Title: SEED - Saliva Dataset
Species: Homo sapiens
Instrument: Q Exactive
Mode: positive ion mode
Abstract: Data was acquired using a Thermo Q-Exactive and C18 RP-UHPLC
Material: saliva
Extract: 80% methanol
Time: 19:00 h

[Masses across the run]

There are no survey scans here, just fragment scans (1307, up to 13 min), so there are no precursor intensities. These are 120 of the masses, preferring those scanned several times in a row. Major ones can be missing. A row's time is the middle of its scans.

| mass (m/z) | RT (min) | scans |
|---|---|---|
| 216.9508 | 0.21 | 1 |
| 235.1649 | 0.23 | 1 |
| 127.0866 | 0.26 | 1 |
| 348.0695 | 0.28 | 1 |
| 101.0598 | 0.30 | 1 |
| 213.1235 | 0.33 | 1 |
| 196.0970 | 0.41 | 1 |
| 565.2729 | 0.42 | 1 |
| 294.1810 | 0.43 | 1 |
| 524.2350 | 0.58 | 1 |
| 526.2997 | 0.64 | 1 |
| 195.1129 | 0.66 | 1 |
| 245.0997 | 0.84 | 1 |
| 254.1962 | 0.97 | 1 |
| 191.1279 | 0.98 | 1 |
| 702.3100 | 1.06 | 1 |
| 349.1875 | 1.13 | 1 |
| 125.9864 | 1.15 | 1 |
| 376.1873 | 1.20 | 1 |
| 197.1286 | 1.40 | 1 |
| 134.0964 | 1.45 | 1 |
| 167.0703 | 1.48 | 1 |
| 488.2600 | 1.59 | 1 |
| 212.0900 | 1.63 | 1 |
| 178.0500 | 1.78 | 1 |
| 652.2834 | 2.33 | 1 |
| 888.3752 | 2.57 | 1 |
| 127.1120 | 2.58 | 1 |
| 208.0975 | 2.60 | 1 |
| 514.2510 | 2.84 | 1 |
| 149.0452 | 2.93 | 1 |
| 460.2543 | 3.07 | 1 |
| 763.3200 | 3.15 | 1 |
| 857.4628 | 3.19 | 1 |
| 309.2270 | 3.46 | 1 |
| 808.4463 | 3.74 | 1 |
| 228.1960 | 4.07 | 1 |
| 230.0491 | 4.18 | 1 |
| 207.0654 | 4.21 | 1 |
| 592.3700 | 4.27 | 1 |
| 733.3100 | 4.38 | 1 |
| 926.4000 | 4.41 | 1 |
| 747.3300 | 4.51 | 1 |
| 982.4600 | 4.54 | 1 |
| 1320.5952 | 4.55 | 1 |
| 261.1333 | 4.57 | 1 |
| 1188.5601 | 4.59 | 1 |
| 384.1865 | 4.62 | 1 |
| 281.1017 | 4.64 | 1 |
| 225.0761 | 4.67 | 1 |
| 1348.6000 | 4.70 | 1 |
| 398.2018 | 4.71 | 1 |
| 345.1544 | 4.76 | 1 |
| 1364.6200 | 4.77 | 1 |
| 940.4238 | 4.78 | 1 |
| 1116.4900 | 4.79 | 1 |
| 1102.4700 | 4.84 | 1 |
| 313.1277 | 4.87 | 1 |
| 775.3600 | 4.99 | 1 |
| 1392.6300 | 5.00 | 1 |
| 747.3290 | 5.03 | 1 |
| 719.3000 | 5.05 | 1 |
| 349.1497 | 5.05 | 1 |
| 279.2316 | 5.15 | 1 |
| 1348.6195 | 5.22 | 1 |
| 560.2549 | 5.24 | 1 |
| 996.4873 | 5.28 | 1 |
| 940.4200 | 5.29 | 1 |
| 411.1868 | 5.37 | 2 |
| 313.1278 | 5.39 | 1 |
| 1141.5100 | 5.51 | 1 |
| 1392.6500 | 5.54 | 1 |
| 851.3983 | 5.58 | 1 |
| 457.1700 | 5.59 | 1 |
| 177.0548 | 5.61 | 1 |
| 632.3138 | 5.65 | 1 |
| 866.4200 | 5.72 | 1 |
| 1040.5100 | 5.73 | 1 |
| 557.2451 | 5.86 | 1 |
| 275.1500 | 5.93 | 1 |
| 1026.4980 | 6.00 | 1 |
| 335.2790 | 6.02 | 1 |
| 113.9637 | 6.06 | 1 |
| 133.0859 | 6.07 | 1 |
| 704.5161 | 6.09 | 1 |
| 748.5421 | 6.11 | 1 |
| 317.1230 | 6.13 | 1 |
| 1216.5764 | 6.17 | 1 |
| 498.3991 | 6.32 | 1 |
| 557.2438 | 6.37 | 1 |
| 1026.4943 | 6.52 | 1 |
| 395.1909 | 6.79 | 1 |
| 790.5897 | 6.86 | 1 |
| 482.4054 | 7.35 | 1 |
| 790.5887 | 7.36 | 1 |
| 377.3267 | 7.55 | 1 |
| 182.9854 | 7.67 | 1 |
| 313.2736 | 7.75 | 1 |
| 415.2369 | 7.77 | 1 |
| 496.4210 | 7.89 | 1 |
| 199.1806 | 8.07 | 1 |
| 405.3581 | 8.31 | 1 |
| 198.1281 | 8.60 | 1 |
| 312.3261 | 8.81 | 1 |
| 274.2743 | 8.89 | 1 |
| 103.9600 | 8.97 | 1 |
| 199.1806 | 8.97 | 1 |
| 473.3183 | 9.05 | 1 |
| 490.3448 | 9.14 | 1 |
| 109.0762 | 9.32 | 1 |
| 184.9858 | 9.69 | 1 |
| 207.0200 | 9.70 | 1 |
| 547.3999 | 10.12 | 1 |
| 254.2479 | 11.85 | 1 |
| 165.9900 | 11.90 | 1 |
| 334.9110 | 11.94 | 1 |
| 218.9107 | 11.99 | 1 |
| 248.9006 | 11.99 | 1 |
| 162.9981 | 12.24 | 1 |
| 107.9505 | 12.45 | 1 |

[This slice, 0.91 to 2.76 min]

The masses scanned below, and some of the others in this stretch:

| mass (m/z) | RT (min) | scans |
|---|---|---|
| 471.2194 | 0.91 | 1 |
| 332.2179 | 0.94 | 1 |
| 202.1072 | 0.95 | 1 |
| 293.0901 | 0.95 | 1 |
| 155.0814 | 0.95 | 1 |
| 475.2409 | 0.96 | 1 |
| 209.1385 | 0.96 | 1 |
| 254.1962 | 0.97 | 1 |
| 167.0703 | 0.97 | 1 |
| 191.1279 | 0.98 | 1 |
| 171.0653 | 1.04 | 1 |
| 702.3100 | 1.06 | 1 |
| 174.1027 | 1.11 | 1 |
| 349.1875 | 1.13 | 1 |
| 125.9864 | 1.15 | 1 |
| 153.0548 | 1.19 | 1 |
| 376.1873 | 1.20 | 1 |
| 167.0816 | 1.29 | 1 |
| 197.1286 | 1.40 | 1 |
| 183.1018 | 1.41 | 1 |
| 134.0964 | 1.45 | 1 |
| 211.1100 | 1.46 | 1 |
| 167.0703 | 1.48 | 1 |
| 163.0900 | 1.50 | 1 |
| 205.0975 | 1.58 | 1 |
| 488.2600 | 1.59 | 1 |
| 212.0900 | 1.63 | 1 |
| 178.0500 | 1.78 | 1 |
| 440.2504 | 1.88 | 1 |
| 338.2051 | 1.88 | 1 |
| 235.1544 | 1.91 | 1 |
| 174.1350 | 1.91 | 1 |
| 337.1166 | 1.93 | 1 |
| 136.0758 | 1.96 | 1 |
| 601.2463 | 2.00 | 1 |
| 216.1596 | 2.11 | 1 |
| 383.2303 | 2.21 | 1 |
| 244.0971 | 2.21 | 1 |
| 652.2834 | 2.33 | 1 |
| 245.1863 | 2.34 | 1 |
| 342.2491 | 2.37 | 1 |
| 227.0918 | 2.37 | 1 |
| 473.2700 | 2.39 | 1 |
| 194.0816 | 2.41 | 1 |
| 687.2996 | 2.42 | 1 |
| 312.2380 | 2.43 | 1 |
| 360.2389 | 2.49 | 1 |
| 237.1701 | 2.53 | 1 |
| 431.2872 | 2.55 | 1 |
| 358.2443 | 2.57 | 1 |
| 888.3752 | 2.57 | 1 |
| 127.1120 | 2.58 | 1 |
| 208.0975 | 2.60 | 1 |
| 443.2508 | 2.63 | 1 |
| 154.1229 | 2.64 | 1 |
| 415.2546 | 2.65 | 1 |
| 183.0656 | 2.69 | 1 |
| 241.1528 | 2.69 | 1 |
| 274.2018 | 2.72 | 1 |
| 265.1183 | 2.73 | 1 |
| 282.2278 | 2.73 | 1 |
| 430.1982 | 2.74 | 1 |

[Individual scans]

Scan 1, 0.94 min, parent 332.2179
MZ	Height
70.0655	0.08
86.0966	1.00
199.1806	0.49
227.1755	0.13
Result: Likely formula C15H29N3O5 ([M+H]+, ion C15H30N3O5+). Confidence 0.96. Class: Polypeptides.
Peak formulas, by exact mass: m/z 70.0655 C4H8N+; m/z 86.0966 C5H12N+; m/z 199.1806 C11H23N2O+; m/z 227.1755 C12H23N2O2+
Possible structures for C15H29N3O5 [M+H]+ (probability): 9% Ile-Ile-Ser, CCC(C)C(N)C(=O)NC(C(=O)NC(CO)C(=O)O)C(C)CC; 8% Ile-Leu-Ser, CCC(C)C(N)C(=O)NC(CC(C)C)C(=O)NC(CO)C(=O)O; 7% Leu-Ile-Ser, CCC(C)C(NC(=O)C(N)CC(C)C)C(=O)NC(CO)C(=O)O; 5% Leu-Leu-Ser, CC(C)CC(N)C(=O)NC(CC(C)C)C(=O)NC(CO)C(=O)O; 71% something else

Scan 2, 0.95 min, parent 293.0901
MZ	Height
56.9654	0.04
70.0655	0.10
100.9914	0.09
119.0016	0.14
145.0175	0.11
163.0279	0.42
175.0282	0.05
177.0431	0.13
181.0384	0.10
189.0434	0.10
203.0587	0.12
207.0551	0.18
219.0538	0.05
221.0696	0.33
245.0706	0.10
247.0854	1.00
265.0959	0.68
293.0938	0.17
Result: Mass differences fit CO to 265.0959, CH2O2 to 247.0854. By mass alone: 70.0655 C4H8N+. No formula scored well. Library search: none.

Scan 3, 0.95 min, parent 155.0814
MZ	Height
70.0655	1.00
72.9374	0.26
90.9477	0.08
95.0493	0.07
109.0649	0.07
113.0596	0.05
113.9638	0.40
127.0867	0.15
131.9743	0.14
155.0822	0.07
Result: [M+H]+ of C7H10N2O2; a weak lead is Cyclo-prolylglycine, O=C1NCC(=O)N2CCCC12 or something close to it. Confidence 0.65. Class: Carboxylic acids and derivatives.
Peak formulas, by exact mass: m/z 70.0655 C4H8N+; m/z 95.0493 C6H7O+; m/z 113.0596 C6H9O2+; m/z 127.0867 C6H11N2O+; m/z 155.0822 C7H11N2O2+ precursor

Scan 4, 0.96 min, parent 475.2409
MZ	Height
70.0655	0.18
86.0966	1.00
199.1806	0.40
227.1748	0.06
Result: Likely formula C20H34N4O9 ([M+H]+, ion C20H35N4O9+). Confidence 0.71. Class: Polypeptides.
Peak formulas, by exact mass: m/z 70.0655 C4H8N+; m/z 86.0966 C5H12N+; m/z 199.1806 C11H23N2O+; m/z 227.1748 C12H23N2O2+

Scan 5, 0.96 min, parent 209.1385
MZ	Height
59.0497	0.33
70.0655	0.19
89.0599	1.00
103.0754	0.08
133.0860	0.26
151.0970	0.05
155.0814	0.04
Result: By mass alone: 133.0860 C6H13O3+, 103.0754 C5H11O2+, 89.0599 C4H9O2+, 70.0655 C4H8N+, 59.0497 C3H7O+. Often a marker: 133.0860 (polyethylene glycol unit), 89.0599 (polyethylene glycol unit), 70.0655 (proline immonium); isomers are possible. No formula scored well. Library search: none.

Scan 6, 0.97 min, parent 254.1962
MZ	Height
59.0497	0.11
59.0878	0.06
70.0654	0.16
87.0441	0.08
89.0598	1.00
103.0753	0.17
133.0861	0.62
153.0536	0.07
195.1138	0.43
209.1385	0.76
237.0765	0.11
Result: Likely formula C11H24O5 ([M+NH4]+, ion C11H28NO5+). Confidence 0.73. Class: Organooxygen compounds.
Peak formulas, by exact mass: m/z 59.0497 C3H7O+; m/z 87.0441 C4H7O2+; m/z 89.0598 C4H9O2+; m/z 103.0753 C5H11O2+; m/z 133.0861 C6H13O3+; m/z 209.1385 C9H21O5+
Possible structures for C11H24O5 [M+NH4]+ (probability): 15% 2-[2-[2-(1-ethoxypropan-2-yloxy)ethoxy]ethoxy]ethanol, CCOCC(C)OCCOCCOCCO; 7% CCOC(C)COCCOCCOCCO (in silico); 78% something else

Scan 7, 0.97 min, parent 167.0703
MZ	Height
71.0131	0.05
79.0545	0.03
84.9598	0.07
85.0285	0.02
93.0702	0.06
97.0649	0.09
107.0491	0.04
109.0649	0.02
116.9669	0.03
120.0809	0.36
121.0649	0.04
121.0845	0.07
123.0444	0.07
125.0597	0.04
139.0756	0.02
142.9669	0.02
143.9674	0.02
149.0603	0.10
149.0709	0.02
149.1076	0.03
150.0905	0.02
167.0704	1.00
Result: Mass differences fit H2O to 149.0603, CH2O2 to 121.0649, C2H4O2 to 107.0491, C2H2O3 to 93.0702. By mass alone: 125.0597 C7H9O2+, 123.0444 C7H7O2+, 121.0649 C8H9O+, 107.0491 C7H7O+, 97.0649 C6H9O+, 93.0702 C7H9+, 85.0285 C4H5O2+, 79.0545 C6H7+, 71.0131 C3H3O2+. No formula scored well. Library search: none.

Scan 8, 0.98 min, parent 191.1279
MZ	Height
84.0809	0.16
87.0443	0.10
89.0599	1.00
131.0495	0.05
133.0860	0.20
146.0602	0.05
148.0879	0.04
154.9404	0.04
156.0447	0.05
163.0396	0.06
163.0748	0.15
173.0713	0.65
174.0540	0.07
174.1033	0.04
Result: By mass alone: 133.0860 C6H13O3+, 89.0599 C4H9O2+, 87.0443 C4H7O2+, 84.0809 C5H10N+. Often a marker: 133.0860 (polyethylene glycol unit), 89.0599 (polyethylene glycol unit), 84.0809 (lysine or pipecolate immonium); isomers are possible. No formula scored well. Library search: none.

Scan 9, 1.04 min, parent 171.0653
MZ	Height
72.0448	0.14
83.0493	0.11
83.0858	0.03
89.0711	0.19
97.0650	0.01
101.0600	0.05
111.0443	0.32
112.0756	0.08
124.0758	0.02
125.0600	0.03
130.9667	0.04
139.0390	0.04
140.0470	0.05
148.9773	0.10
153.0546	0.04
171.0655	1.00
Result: Likely formula C8H10O4 ([M+H]+, ion C8H11O4+). Confidence 0.90.
Peak formulas, by exact mass: m/z 83.0493 C5H7O+; m/z 83.0858 C6H11+; m/z 97.0650 C6H9O+; m/z 101.0600 C5H9O2+; m/z 111.0443 C6H7O2+; m/z 125.0600 C7H9O2+; m/z 139.0390 C7H7O3+; m/z 140.0470 C7H8O3+•; m/z 153.0546 C8H9O3+; m/z 171.0655 C8H11O4+ precursor
Possible structures for C8H10O4 [M+H]+ (probability): 6% COc1cc(O)cc(OC)c1O; 4% 2,5-dimethoxybenzene-1,3-diol, COc1cc(O)c(OC)c(O)c1; 4% 3,5-dimethoxybenzene-1,2-diol, COc1cc(O)c(O)c(OC)c1; 86% something else

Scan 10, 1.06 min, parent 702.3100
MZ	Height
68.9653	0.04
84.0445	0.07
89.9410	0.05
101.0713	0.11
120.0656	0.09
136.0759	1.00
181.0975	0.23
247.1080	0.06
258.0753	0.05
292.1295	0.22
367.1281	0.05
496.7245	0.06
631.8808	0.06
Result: Likely formula C32H43N7O11 ([M+H]+, ion C32H44N7O11+). Confidence 0.95. Class: Polypeptides.
Peak formulas, by exact mass: m/z 84.0445 C4H6NO+; m/z 101.0713 C4H9N2O+; m/z 120.0656 C4H10NO3+; m/z 136.0759 C8H10NO+; m/z 181.0975 C9H13N2O2+; m/z 247.1080 C13H15N2O3+
Possible structures for C32H43N7O11 [M+H]+ (probability): 22% CC(O)C(NC(=O)C(Cc1ccc(O)cc1)NC(=O)C(CCC(N)=O)NC(=O)C(CCC(N)=O)NC(=O)C(N)Cc1ccc(O)cc1)C(=O)O (in silico); 78% something else

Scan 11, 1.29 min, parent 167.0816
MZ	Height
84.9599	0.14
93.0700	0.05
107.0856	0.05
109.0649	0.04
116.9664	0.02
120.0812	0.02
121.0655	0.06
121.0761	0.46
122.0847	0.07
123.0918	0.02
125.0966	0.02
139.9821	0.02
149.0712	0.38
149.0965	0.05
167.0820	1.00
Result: Likely formula C8H10N2O2 ([M+H]+, ion C8H11N2O2+). Confidence 0.93.
Peak formulas, by exact mass: m/z 93.0700 C7H9+; m/z 109.0649 C7H9O+; m/z 121.0761 C7H9N2+; m/z 122.0847 C7H10N2+•; m/z 123.0918 C7H11N2+; m/z 149.0712 C8H9N2O+; m/z 167.0820 C8H11N2O2+ precursor

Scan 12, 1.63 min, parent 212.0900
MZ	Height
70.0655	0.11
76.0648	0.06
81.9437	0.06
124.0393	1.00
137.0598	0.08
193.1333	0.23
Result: Likely formula C8H15NO4 ([M+Na]+, ion C8H15NNaO4+). This scan alone may not settle the call. Confidence 0.74.
Peak formulas, by exact mass: m/z 70.0655 C4H8N+; m/z 124.0393 C6H6NO2+; m/z 137.0598 C8H9O2+
Possible structures for C8H15NO4 [M+Na]+ (probability): 35% N-Lactoyl-valine (N-Lac-Val), CC(O)C(=O)NC(C(=O)O)C(C)C; 65% something else

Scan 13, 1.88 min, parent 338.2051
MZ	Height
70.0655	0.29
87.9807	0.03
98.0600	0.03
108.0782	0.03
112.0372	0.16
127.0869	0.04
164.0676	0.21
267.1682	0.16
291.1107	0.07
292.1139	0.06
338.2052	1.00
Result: Likely formula C15H29N3O4 ([M+Na]+, ion C15H29N3NaO4+). Confidence 0.96.
Peak formulas, by exact mass: m/z 70.0655 C4H8N+; m/z 98.0600 C5H8NO+; m/z 108.0782 C5H11NNa+; m/z 112.0372 C3H7NNaO2+; m/z 127.0869 C6H11N2O+; m/z 267.1682 C12H24N2NaO3+; m/z 338.2052 C15H29N3NaO4+ precursor

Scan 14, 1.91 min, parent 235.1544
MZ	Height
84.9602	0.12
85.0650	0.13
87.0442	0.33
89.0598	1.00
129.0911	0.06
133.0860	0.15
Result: Likely formula C11H22O5 ([M+H]+, ion C11H23O5+). Confidence 0.98. Class: Organooxygen compounds.
Peak formulas, by exact mass: m/z 85.0650 C5H9O+; m/z 87.0442 C4H7O2+; m/z 89.0598 C4H9O2+; m/z 129.0911 C7H13O2+; m/z 133.0860 C6H13O3+
Possible structures for C11H22O5 [M+H]+ (probability): 38% 2-[2-[2-(2-prop-2-enoxyethoxy)ethoxy]ethoxy]ethanol, C=CCOCCOCCOCCOCCO; 12% 2-[2-[2-(2-prop-1-en-2-yloxyethoxy)ethoxy]ethoxy]ethanol, C=C(C)OCCOCCOCCOCCO; 50% something else

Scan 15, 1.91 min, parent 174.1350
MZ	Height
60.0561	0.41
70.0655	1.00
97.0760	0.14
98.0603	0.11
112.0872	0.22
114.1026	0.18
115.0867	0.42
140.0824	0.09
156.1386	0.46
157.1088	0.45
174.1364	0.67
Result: Likely formula C6H15N5O ([M+H]+, ion C6H16N5O+). Confidence 0.96.
Peak formulas, by exact mass: m/z 70.0655 C4H8N+; m/z 97.0760 C5H9N2+; m/z 112.0872 C5H10N3+; m/z 114.1026 C5H12N3+; m/z 115.0867 C5H11N2O+; m/z 157.1088 C6H13N4O+; m/z 174.1364 C6H16N5O+ precursor
Possible structures for C6H15N5O [M+H]+ (probability): 44% 2-amino-5-carbamimidamidopentanimidic acid, N=C(N)NCCCC(N)C(N)=O; 56% something else

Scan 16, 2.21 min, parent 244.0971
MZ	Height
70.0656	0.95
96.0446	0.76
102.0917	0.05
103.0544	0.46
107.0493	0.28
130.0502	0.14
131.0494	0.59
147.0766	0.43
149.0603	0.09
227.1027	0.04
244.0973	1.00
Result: Tentative composition C14H14NO3+. Confidence 0.84.
Peak formulas, by exact mass: m/z 70.0656 C4H8N+; m/z 96.0446 C5H6NO+; m/z 103.0544 C8H7+; m/z 107.0493 C7H7O+; m/z 130.0502 C5H8NO3+; m/z 131.0494 C9H7O+; m/z 149.0603 C9H9O2+; m/z 244.0973 C14H14NO3+ precursor

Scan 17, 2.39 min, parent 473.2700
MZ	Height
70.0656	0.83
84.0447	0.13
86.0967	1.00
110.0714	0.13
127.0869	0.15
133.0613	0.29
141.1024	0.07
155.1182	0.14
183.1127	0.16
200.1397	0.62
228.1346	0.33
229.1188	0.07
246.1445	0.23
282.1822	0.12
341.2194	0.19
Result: Likely formula C20H36N6O7 ([M+H]+, ion C20H37N6O7+). Confidence 0.99. Class: Polypeptides.
Peak formulas, by exact mass: m/z 70.0656 C4H8N+; m/z 84.0447 C4H6NO+; m/z 86.0967 C5H12N+; m/z 110.0714 C5H8N3+; m/z 127.0869 C6H11N2O+; m/z 133.0613 C4H9N2O3+; m/z 141.1024 C7H13N2O+; m/z 155.1182 C8H15N2O+; m/z 183.1127 C9H15N2O2+; m/z 200.1397 C9H18N3O2+; m/z 228.1346 C10H18N3O3+; m/z 229.1188 C10H17N2O4+; m/z 246.1445 C10H20N3O4+; m/z 282.1822 C14H24N3O3+; m/z 341.2194 C16H29N4O4+

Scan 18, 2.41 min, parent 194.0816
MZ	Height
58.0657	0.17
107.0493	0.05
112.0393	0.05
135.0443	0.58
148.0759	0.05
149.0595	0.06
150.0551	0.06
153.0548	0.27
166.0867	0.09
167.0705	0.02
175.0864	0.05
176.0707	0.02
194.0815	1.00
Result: Ion formula C10H12NO3+; adduct and structure open. Confidence 0.95.
Peak formulas, by exact mass: m/z 58.0657 C3H8N+; m/z 107.0493 C7H7O+; m/z 112.0393 C5H6NO2+; m/z 135.0443 C8H7O2+; m/z 148.0759 C9H10NO+; m/z 149.0595 C9H9O2+; m/z 150.0551 C8H8NO2+; m/z 153.0548 C8H9O3+; m/z 166.0867 C9H12NO2+; m/z 167.0705 C9H11O3+; m/z 176.0707 C10H10NO2+; m/z 194.0815 C10H12NO3+ precursor

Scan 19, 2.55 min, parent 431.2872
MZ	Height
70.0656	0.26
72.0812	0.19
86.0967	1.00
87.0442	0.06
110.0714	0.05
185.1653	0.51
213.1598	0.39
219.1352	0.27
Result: Likely formula C20H38N4O6 ([M+H]+, ion C20H39N4O6+). Confidence 0.99. Class: Polypeptides.
Peak formulas, by exact mass: m/z 70.0656 C4H8N+; m/z 72.0812 C4H10N+; m/z 86.0967 C5H12N+; m/z 87.0442 C4H7O2+; m/z 110.0714 C5H8N3+; m/z 185.1653 C10H21N2O+; m/z 213.1598 C11H21N2O2+; m/z 219.1352 C9H19N2O4+

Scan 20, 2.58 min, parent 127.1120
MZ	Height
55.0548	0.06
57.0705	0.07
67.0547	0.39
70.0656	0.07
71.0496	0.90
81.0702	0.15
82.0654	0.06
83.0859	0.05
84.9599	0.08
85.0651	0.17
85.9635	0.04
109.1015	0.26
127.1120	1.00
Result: Likely formula C8H14O ([M+H]+, ion C8H15O+). Confidence 0.87.
Peak formulas, by exact mass: m/z 55.0548 C4H7+; m/z 57.0705 C4H9+; m/z 67.0547 C5H7+; m/z 71.0496 C4H7O+; m/z 81.0702 C6H9+; m/z 83.0859 C6H11+; m/z 85.0651 C5H9O+; m/z 109.1015 C8H13+; m/z 127.1120 C8H15O+ precursor

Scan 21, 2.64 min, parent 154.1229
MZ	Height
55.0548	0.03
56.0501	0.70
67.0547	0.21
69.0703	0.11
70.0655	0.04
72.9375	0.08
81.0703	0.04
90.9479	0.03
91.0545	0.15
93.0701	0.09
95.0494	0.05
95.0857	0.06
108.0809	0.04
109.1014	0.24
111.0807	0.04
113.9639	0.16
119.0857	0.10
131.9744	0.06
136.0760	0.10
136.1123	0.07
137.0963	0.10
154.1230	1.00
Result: Ion formula C9H16NO+; adduct and structure open. Confidence 1.00.
Peak formulas, by exact mass: m/z 55.0548 C4H7+; m/z 56.0501 C3H6N+; m/z 67.0547 C5H7+; m/z 69.0703 C5H9+; m/z 70.0655 C4H8N+; m/z 81.0703 C6H9+; m/z 91.0545 C7H7+; m/z 93.0701 C7H9+; m/z 95.0494 C6H7O+; m/z 95.0857 C7H11+; m/z 108.0809 C7H10N+; m/z 109.1014 C8H13+; m/z 111.0807 C7H11O+; m/z 119.0857 C9H11+; m/z 136.1123 C9H14N+; m/z 137.0963 C9H13O+; m/z 154.1230 C9H16NO+ precursor

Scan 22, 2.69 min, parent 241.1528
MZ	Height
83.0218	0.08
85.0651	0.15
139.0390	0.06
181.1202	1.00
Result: By mass alone: 139.0390 C7H7O3+, 85.0651 C5H9O+. No formula scored well. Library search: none.

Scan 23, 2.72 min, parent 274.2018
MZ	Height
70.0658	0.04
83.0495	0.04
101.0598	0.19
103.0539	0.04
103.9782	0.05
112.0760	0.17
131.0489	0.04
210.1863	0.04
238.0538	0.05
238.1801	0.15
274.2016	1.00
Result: Tentative composition C14H28NO4+. Confidence 0.53.
Peak formulas, by exact mass: m/z 70.0658 C4H8N+; m/z 83.0495 C5H7O+; m/z 101.0598 C5H9O2+; m/z 103.0539 C8H7+; m/z 112.0760 C6H10NO+; m/z 131.0489 C9H7O+; m/z 210.1863 C13H24NO+; m/z 238.1801 C14H24NO2+; m/z 274.2016 C14H28NO4+ precursor

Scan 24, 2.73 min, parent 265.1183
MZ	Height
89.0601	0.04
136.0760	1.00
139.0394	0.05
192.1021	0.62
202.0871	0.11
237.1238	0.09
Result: Ion formula C13H17N2O4+; adduct and structure open. Confidence 1.00. Class: Carboxylic acids and derivatives.
Peak formulas, by exact mass: m/z 89.0601 C4H9O2+; m/z 136.0760 C8H10NO+; m/z 139.0394 C7H7O3+; m/z 192.1021 C11H14NO2+; m/z 202.0871 C12H12NO2+; m/z 237.1238 C12H17N2O3+

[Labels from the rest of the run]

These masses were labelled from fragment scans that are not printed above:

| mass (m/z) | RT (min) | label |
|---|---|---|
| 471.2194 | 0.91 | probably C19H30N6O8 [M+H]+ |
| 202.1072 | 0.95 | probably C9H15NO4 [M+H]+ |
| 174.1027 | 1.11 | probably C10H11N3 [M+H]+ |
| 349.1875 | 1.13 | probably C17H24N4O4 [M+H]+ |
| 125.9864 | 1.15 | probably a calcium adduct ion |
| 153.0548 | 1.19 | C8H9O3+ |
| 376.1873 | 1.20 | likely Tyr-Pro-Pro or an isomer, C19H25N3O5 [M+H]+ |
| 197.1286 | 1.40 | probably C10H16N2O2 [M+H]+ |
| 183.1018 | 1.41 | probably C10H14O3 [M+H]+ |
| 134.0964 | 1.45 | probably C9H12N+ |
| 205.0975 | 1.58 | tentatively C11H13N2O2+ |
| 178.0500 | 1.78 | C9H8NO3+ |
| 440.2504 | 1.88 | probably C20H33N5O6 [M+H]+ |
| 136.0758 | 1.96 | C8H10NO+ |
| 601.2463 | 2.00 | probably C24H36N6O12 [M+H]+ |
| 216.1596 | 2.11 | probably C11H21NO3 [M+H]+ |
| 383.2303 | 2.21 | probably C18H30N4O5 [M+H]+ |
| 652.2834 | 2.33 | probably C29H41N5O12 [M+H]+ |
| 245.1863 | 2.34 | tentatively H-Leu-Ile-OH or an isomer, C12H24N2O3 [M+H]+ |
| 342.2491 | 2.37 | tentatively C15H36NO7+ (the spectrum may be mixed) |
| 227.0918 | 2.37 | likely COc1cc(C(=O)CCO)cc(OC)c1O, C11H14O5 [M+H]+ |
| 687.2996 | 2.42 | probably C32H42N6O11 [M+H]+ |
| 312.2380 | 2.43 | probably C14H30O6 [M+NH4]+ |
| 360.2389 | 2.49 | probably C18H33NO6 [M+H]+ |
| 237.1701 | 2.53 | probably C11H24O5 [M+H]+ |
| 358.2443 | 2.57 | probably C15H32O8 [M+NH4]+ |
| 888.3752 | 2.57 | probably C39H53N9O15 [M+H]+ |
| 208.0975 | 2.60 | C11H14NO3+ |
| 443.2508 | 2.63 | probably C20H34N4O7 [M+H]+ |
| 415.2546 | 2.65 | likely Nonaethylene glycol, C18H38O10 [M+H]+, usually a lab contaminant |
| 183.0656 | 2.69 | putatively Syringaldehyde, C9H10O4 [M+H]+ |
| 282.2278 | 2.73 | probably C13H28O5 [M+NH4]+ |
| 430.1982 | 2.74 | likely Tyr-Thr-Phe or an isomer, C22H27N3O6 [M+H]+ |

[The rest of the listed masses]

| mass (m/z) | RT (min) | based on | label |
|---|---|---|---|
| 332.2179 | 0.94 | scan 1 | probably C15H29N3O5 [M+H]+ |
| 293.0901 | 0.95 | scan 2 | unknown |
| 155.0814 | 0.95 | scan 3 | tentatively Cyclo-prolylglycine or an isomer, C7H10N2O2 [M+H]+ |
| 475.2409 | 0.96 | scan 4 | probably C20H34N4O9 [M+H]+ |
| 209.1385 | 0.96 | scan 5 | unknown |
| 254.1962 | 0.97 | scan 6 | probably C11H24O5 [M+NH4]+ |
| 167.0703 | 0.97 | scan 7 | unknown |
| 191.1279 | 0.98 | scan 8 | unknown |
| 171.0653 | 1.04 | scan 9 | probably C8H10O4 [M+H]+ |
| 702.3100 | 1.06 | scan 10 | probably C32H43N7O11 [M+H]+ |
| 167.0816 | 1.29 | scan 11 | probably C8H10N2O2 [M+H]+ |
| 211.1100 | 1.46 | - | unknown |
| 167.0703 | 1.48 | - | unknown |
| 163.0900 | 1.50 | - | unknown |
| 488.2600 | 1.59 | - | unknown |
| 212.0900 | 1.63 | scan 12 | probably C8H15NO4 [M+Na]+ |
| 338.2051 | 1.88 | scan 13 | probably C15H29N3O4 [M+Na]+ |
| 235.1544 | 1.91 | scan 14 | probably C11H22O5 [M+H]+ |
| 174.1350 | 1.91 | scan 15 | probably C6H15N5O [M+H]+ |
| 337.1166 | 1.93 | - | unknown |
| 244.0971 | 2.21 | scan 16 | tentatively C14H14NO3+ |
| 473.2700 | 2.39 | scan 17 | probably C20H36N6O7 [M+H]+ |
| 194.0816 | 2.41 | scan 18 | C10H12NO3+ |
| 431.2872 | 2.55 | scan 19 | probably C20H38N4O6 [M+H]+ |
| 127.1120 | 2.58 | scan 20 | probably C8H14O [M+H]+ |
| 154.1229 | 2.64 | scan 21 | C9H16NO+ |
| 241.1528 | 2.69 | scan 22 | unknown |
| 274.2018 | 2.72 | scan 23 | tentatively C14H28NO4+ |
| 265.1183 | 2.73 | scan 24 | C13H17N2O4+ |